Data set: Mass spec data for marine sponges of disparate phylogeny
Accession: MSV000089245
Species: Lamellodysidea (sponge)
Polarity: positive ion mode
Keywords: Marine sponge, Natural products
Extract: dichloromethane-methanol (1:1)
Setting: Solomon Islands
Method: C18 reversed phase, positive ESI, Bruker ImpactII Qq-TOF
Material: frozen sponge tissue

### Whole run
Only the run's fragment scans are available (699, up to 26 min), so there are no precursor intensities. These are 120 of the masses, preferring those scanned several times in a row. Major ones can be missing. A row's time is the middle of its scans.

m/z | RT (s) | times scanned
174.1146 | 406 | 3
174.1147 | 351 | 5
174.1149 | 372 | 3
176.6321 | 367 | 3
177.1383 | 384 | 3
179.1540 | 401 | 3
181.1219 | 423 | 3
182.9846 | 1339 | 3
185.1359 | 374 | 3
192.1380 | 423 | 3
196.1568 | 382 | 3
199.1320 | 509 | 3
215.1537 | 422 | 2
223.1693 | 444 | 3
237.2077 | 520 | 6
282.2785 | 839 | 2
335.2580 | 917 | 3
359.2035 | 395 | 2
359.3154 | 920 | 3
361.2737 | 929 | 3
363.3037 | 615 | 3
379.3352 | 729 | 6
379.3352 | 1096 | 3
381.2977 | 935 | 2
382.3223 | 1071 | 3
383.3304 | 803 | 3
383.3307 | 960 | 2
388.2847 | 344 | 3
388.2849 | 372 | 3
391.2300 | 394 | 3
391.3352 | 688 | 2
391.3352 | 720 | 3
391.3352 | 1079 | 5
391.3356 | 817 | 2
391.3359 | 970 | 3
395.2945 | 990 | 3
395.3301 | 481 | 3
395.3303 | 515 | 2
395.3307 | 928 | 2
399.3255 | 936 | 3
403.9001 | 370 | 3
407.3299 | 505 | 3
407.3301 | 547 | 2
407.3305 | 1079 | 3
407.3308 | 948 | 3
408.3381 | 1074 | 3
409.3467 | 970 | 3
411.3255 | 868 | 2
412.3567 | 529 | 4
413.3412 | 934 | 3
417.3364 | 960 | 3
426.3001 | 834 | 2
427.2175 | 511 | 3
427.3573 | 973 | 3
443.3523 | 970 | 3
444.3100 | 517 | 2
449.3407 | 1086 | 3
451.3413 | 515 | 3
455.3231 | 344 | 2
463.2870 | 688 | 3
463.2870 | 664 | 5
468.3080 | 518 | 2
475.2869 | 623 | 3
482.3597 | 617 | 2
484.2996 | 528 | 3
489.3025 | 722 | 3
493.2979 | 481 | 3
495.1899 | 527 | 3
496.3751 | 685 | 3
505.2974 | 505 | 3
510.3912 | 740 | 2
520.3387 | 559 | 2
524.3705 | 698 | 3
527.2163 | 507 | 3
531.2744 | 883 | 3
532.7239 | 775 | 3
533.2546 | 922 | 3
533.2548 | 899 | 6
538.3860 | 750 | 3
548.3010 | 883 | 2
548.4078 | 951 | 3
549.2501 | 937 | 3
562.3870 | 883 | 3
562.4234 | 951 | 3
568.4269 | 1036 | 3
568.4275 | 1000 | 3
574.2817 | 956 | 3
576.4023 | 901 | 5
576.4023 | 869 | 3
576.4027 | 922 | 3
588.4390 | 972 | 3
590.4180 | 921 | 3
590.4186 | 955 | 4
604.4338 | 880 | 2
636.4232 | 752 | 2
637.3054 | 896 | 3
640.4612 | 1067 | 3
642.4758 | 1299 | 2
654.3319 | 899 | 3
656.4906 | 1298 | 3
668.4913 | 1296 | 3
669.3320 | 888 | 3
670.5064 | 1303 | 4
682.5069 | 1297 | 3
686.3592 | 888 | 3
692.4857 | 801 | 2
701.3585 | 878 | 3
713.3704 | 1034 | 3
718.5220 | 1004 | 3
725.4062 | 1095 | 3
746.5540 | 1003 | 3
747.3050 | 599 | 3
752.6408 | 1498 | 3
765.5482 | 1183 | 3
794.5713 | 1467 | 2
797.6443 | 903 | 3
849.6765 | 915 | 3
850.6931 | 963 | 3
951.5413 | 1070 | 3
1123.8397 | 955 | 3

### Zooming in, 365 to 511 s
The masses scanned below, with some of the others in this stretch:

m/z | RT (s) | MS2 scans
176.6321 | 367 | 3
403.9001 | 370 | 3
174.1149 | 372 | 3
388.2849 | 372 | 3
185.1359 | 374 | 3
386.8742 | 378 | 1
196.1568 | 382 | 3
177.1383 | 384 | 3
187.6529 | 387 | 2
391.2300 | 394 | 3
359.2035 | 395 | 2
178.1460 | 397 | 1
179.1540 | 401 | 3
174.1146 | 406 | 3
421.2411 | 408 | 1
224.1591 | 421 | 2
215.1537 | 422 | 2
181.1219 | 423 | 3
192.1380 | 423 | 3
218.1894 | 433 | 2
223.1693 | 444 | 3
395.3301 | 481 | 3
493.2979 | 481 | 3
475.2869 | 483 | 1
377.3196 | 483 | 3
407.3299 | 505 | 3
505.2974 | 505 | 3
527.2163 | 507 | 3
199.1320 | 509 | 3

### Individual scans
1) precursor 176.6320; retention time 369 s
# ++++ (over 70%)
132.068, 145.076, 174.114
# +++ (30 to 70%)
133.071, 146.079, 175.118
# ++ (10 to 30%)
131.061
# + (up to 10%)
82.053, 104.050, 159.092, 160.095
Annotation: No confident formula. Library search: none.

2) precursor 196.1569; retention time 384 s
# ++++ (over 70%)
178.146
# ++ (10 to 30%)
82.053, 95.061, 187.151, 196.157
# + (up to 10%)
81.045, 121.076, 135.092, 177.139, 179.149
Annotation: Losses from the precursor: H2O to 178.146. By mass alone: 135.092 C8H11N2+, 121.076 C7H9N2+. No confident formula. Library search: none.

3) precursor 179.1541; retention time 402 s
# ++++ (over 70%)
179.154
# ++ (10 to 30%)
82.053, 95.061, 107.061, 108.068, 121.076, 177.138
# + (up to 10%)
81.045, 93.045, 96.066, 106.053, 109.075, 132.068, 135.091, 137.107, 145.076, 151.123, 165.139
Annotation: Ion C11H19N2+, likely [M+H]+ of C11H18N2; structure open. Estimated probability 0.86.
Assigned peaks: 179.154 C11H19N2+ precursor; 165.139 C10H17N2+ (loss of CH2); 151.123 C9H15N2+ (loss of C2H4); 137.107 C8H13N2+ (loss of C3H6); 135.091 C8H11N2+ (loss of C3H8); 121.076 C7H9N2+ (loss of C4H10); 109.075 C6H9N2+ (loss of C5H10); 108.068 C6H8N2+•; 107.061 C6H7N2+ (loss of C5H12); 95.061 C5H7N2+ (loss of C6H12); 93.045 C5H5N2+ (loss of C6H14); 81.045 C4H5N2+ (loss of C7H14)
Ranked candidates for C11H18N2 [M+H]+: 2-heptylpyrazine, CCCCCCCc1cnccn1 0.05; 2-[(E)-oct-1-enyl]-1H-imidazole, CCCCCCC=Cc1ncc[nH]1 0.05; something else 0.90

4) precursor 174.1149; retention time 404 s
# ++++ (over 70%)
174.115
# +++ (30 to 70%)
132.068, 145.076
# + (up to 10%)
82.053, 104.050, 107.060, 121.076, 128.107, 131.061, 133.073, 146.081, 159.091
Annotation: Losses from the precursor: C3H6 to 132.068. By mass alone: 159.091 C10H11N2+, 145.076 C9H9N2+, 131.061 C8H7N2+, 121.076 C7H9N2+, 107.060 C6H7N2+. No confident formula. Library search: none.

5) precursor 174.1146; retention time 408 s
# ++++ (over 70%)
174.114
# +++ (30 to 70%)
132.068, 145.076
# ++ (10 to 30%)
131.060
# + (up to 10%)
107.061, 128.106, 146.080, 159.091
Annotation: Losses from the precursor: C3H6 to 132.068. By mass alone: 159.091 C10H11N2+, 145.076 C9H9N2+, 131.060 C8H7N2+. No confident formula. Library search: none.

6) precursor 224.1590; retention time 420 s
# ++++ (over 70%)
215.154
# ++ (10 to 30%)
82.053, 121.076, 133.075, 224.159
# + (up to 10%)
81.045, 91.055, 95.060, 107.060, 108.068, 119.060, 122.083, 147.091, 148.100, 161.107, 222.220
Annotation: No confident formula. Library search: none.

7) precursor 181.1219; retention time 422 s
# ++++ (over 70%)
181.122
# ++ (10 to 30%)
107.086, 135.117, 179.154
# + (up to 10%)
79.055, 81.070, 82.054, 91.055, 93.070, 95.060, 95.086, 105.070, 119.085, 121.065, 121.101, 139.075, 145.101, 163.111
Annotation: Likely Dihydroactinidiolide, CC1(C)CCCC2(C)OC(=O)C=C12 (C11H16O2, [M+H]+). Estimated probability 0.80. Class: Benzofurans.
Assigned peaks: 181.122 C11H17O2+ precursor; 163.111 C11H15O+ (loss of H2O); 145.101 C11H13+ (loss of 2 H2O); 139.075 C8H11O2+ (loss of C3H6); 135.117 C10H15+ (loss of CH2O2); 121.101 C9H13+ (loss of C2H4O2); 121.065 C8H9O+ (loss of C3H8O); 119.085 C9H11+ (loss of C2H6O2); 107.086 C8H11+ (loss of C3H6O2); 105.070 C8H9+ (loss of C3H8O2); 95.086 C7H11+ (loss of C4H6O2); 93.070 C7H9+ (loss of C4H8O2); 91.055 C7H7+ (loss of C4H10O2); 81.070 C6H9+; 79.055 C6H7+
Ranked candidates for C11H16O2 [M+H]+: Dihydroactinidiolide, CC1(C)CCCC2(C)OC(=O)C=C12 0.80; something else 0.20

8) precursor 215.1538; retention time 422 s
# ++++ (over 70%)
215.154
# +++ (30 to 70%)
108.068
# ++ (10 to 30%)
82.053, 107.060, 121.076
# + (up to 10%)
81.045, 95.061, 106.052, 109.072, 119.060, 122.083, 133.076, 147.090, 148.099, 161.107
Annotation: Ion C14H19N2+, likely [M+H]+ of C14H18N2; structure open. Estimated probability 0.73.
Assigned peaks: 215.154 C14H19N2+ precursor; 161.107 C10H13N2+ (loss of C4H6); 133.076 C8H9N2+ (loss of C6H10); 121.076 C7H9N2+ (loss of C7H10); 119.060 C7H7N2+ (loss of C7H12); 108.068 C6H8N2+•; 107.060 C6H7N2+; 95.061 C5H7N2+; 81.045 C4H5N2+

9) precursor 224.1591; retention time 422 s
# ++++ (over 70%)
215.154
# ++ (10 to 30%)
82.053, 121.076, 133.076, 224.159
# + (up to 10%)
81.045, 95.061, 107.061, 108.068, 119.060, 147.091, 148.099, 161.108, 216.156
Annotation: No confident formula. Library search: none.

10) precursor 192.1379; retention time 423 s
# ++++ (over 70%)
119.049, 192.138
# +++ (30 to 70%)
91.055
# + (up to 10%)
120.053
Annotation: Ion formula C12H18NO+; adduct and structure open. Estimated probability 1.00. Class: Benzene and substituted derivatives.
Assigned peaks: 192.138 C12H18NO+ precursor; 119.049 C8H7O+ (loss of C4H11N); 91.055 C7H7+

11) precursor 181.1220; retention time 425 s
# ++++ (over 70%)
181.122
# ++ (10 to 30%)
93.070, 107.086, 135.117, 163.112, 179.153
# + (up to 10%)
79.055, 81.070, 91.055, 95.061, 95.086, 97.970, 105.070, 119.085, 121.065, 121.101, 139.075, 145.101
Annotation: Ion C11H17O2+, likely [M+H]+ of C11H16O2; structure open. Estimated probability 0.92.
Assigned peaks: 181.122 C11H17O2+ precursor; 163.112 C11H15O+ (loss of H2O); 145.101 C11H13+ (loss of 2 H2O); 139.075 C8H11O2+ (loss of C3H6); 135.117 C10H15+ (loss of CH2O2); 121.101 C9H13+ (loss of C2H4O2); 121.065 C8H9O+ (loss of C3H8O); 119.085 C9H11+ (loss of C2H6O2); 107.086 C8H11+ (loss of C3H6O2); 105.070 C8H9+ (loss of C3H8O2); 95.086 C7H11+ (loss of C4H6O2); 93.070 C7H9+ (loss of C4H8O2); 91.055 C7H7+ (loss of C4H10O2); 81.070 C6H9+; 79.055 C6H7+
Ranked candidates for C11H16O2 [M+H]+: Dihydroactinidiolide, CC1(C)CCCC2(C)OC(=O)C=C12 0.48; something else 0.52

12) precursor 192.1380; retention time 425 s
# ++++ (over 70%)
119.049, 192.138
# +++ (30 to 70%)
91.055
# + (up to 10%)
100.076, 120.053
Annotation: Ion formula C12H18NO+; adduct and structure open. Estimated probability 1.00. Class: Benzene and substituted derivatives.
Assigned peaks: 192.138 C12H18NO+ precursor; 119.049 C8H7O+ (loss of C4H11N); 100.076 C5H10NO+ (loss of C7H8); 91.055 C7H7+

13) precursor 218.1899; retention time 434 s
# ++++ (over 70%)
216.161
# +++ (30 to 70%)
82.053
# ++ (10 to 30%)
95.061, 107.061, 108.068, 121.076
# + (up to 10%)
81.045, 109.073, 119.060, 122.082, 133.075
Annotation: Ion formula probably C15H24N+. Another ion of the same compound would help confirm this. Much of the strong signal is not assigned to this ion.

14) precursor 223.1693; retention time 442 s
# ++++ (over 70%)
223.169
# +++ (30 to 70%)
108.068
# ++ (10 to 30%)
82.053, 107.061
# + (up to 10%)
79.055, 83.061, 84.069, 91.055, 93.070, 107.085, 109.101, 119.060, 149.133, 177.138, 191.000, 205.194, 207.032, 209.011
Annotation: By mass alone: 149.133 C11H17+, 109.101 C8H13+, 107.085 C8H11+, 93.070 C7H9+, 91.055 C7H7+, 79.055 C6H7+. Often a marker: 91.055 (benzyl or tropylium); isomers are possible. No confident formula. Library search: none.

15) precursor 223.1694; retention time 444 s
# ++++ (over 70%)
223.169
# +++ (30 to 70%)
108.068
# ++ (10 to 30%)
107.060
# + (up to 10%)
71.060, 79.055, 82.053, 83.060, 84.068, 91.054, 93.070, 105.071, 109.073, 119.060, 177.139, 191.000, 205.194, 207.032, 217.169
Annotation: By mass alone: 93.070 C7H9+, 91.054 C7H7+, 79.055 C6H7+. No confident formula. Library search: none.

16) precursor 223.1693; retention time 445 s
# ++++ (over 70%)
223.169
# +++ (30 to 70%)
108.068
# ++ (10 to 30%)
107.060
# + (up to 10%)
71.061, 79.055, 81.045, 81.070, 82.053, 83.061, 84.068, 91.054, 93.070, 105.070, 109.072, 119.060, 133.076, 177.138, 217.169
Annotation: Ion formula probably C14H23O2+. This spectrum alone may not be enough to confirm it.

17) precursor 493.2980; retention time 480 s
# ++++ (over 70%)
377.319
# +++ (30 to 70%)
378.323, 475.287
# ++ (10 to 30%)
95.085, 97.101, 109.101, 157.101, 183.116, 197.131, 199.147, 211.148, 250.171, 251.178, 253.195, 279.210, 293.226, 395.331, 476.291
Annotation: Losses from the precursor: H2O to 475.287. By mass alone: 157.101 C12H13+, 109.101 C8H13+, 97.101 C7H13+, 95.085 C7H11+. No confident formula. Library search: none.

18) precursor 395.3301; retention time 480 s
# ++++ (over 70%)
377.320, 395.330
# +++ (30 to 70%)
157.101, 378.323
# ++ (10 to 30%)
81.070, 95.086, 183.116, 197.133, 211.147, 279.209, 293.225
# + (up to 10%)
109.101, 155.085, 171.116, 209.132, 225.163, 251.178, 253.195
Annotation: Ion formula C28H43O+; adduct and structure open. Estimated probability 0.99. Class: Steroids and steroid derivatives.
Assigned peaks: 395.330 C28H43O+ precursor; 377.320 C28H41+ (loss of H2O); 293.225 C22H29+; 279.209 C21H27+; 253.195 C19H25+; 211.147 C16H19+; 209.132 C16H17+; 197.133 C15H17+; 183.116 C14H15+; 171.116 C13H15+; 157.101 C12H13+; 155.085 C12H11+; 109.101 C8H13+; 95.086 C7H11+; 81.070 C6H9+

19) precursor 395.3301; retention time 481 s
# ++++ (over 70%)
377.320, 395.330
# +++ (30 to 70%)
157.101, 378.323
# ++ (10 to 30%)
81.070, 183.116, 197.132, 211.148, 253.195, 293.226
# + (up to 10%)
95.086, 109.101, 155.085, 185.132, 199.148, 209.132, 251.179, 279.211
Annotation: Ion formula C28H43O+; adduct and structure open. Estimated probability 0.99. Class: Steroids and steroid derivatives.
Assigned peaks: 395.330 C28H43O+ precursor; 377.320 C28H41+ (loss of H2O); 293.226 C22H29+; 279.211 C21H27+; 253.195 C19H25+; 251.179 C19H23+; 211.148 C16H19+; 209.132 C16H17+; 199.148 C15H19+; 197.132 C15H17+; 185.132 C14H17+; 183.116 C14H15+; 157.101 C12H13+; 155.085 C12H11+; 109.101 C8H13+; 95.086 C7H11+; 81.070 C6H9+

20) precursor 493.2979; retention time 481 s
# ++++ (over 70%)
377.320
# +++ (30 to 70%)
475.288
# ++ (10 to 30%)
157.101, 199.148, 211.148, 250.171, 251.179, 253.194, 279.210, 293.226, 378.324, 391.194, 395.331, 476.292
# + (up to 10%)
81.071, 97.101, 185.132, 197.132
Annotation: Losses from the precursor: H2O to 475.288. By mass alone: 157.101 C12H13+, 97.101 C7H13+. No confident formula. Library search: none.

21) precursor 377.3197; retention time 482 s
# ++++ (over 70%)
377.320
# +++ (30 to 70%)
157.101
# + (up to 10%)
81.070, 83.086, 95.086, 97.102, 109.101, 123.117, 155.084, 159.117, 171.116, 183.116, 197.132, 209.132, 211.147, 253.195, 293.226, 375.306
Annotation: Ion formula C28H41+; adduct and structure open. Estimated probability 0.93. Class: Steroids and steroid derivatives.
Assigned peaks: 377.320 C28H41+ precursor; 293.226 C22H29+ (loss of C6H12); 253.195 C19H25+; 211.147 C16H19+; 209.132 C16H17+; 197.132 C15H17+; 183.116 C14H15+; 171.116 C13H15+; 159.117 C12H15+; 157.101 C12H13+; 155.084 C12H11+; 123.117 C9H15+; 109.101 C8H13+; 97.102 C7H13+; 95.086 C7H11+; 83.086 C6H11+; 81.070 C6H9+

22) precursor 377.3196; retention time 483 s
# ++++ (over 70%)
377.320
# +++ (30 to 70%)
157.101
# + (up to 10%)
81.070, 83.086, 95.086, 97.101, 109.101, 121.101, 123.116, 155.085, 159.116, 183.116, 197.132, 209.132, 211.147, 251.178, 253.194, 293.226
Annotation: Ion formula C28H41+; adduct and structure open. Estimated probability 0.93. Class: Steroids and steroid derivatives.
Assigned peaks: 377.320 C28H41+ precursor; 293.226 C22H29+ (loss of C6H12); 253.194 C19H25+; 211.147 C16H19+; 209.132 C16H17+; 197.132 C15H17+; 159.116 C12H15+; 157.101 C12H13+; 155.085 C12H11+; 123.116 C9H15+; 121.101 C9H13+; 109.101 C8H13+; 97.101 C7H13+; 95.086 C7H11+; 83.086 C6H11+; 81.070 C6H9+

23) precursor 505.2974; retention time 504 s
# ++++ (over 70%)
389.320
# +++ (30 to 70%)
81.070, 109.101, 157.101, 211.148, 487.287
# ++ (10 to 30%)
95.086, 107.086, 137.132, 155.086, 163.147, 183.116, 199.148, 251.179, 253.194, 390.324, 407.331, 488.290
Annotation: Losses from the precursor: H2O to 487.287. By mass alone: 157.101 C12H13+, 155.086 C12H11+, 137.132 C10H17+, 109.101 C8H13+, 107.086 C8H11+, 95.086 C7H11+, 81.070 C6H9+. No confident formula. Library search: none.

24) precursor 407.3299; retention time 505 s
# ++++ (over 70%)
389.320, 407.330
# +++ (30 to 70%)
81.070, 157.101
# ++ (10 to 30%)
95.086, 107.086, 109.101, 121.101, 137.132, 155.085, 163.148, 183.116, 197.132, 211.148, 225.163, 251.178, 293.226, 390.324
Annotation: Ion formula probably C29H43O+. Estimated probability 0.78.
Assigned peaks: 407.330 C29H43O+ precursor; 389.320 C29H41+ (loss of H2O); 293.226 C22H29+; 225.163 C17H21+; 211.148 C16H19+; 197.132 C15H17+; 183.116 C14H15+; 163.148 C12H19+; 157.101 C12H13+; 155.085 C12H11+; 137.132 C10H17+; 121.101 C9H13+; 109.101 C8H13+; 107.086 C8H11+; 95.086 C7H11+; 81.070 C6H9+

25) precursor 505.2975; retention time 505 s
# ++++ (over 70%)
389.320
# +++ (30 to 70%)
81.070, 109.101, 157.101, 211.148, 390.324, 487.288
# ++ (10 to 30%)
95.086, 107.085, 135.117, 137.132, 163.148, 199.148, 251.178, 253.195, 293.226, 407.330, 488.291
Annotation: Losses from the precursor: H2O to 487.288. By mass alone: 163.148 C12H19+, 157.101 C12H13+, 137.132 C10H17+, 135.117 C10H15+, 109.101 C8H13+, 107.085 C8H11+, 95.086 C7H11+, 81.070 C6H9+. No confident formula. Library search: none.

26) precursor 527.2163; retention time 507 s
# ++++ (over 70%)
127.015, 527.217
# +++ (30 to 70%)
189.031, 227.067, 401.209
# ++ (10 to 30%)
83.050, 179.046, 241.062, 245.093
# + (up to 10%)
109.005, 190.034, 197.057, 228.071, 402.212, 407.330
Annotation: Ion C22H41O10P2+, likely [M+H]+ of C22H40O10P2; structure open. Estimated probability 0.79.
Assigned peaks: 527.217 C22H41O10P2+ precursor; 401.209 C20H34O6P+; 245.093 C11H18O4P+; 241.062 C11H14O4P+; 227.067 C7H16O6P+; 197.057 C6H14O5P+; 189.031 C7H10O4P+; 179.046 C6H12O4P+; 127.015 C2H8O4P+; 109.005 C2H6O3P+; 83.050 C5H7O+
Ranked candidates for C22H40O10P2 [M+H]+: COP(=O)(OC)OCC(CO)(CO)COP(=O)(OC)Oc1ccc(C(C)(C)C)cc1C(C)(C)C (in silico) 0.14; something else 0.86

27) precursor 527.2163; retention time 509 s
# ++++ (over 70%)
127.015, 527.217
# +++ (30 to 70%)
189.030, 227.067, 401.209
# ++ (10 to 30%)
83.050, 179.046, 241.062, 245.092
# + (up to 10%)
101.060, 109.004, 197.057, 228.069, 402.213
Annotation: Ion C22H41O10P2+, likely [M+H]+ of C22H40O10P2; structure open. Estimated probability 0.80.
Assigned peaks: 527.217 C22H41O10P2+ precursor; 401.209 C20H34O6P+; 241.062 C11H14O4P+; 227.067 C7H16O6P+; 197.057 C6H14O5P+; 189.030 C7H10O4P+; 179.046 C6H12O4P+; 127.015 C2H8O4P+; 109.004 C2H6O3P+; 101.060 C5H9O2+; 83.050 C5H7O+
Ranked candidates for C22H40O10P2 [M+H]+: COP(=O)(OC)OCC(CO)(CO)COP(=O)(OC)Oc1ccc(C(C)(C)C)cc1C(C)(C)C (in silico) 0.14; something else 0.86

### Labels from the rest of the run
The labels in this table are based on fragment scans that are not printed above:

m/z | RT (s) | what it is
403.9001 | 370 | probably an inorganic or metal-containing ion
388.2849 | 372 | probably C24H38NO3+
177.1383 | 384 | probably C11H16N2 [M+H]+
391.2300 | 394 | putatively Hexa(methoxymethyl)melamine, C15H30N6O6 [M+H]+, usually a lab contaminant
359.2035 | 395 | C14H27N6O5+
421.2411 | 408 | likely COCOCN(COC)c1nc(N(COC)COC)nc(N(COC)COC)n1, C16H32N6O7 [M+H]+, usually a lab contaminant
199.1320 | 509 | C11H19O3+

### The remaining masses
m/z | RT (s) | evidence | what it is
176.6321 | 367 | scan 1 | unknown
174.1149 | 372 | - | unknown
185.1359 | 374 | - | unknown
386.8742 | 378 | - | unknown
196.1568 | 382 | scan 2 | unknown
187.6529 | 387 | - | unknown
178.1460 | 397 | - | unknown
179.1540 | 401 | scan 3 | probably C11H18N2 [M+H]+
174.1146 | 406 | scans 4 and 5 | unknown
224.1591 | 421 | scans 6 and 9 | unknown
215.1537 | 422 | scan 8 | probably C14H18N2 [M+H]+
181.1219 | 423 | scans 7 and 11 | likely Dihydroactinidiolide, C11H16O2 [M+H]+
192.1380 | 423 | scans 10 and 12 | C12H18NO+
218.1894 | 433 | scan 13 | tentatively C15H24N+ (the spectrum may be mixed)
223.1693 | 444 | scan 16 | tentatively C14H23O2+
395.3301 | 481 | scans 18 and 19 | C28H43O+
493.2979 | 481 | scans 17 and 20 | unknown
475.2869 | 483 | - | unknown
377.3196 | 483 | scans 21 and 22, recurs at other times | C28H41+ (perhaps background, or a peak's tail)
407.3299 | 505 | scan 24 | tentatively C29H43O+
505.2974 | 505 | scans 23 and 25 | unknown
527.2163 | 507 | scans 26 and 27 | probably C22H40O10P2 [M+H]+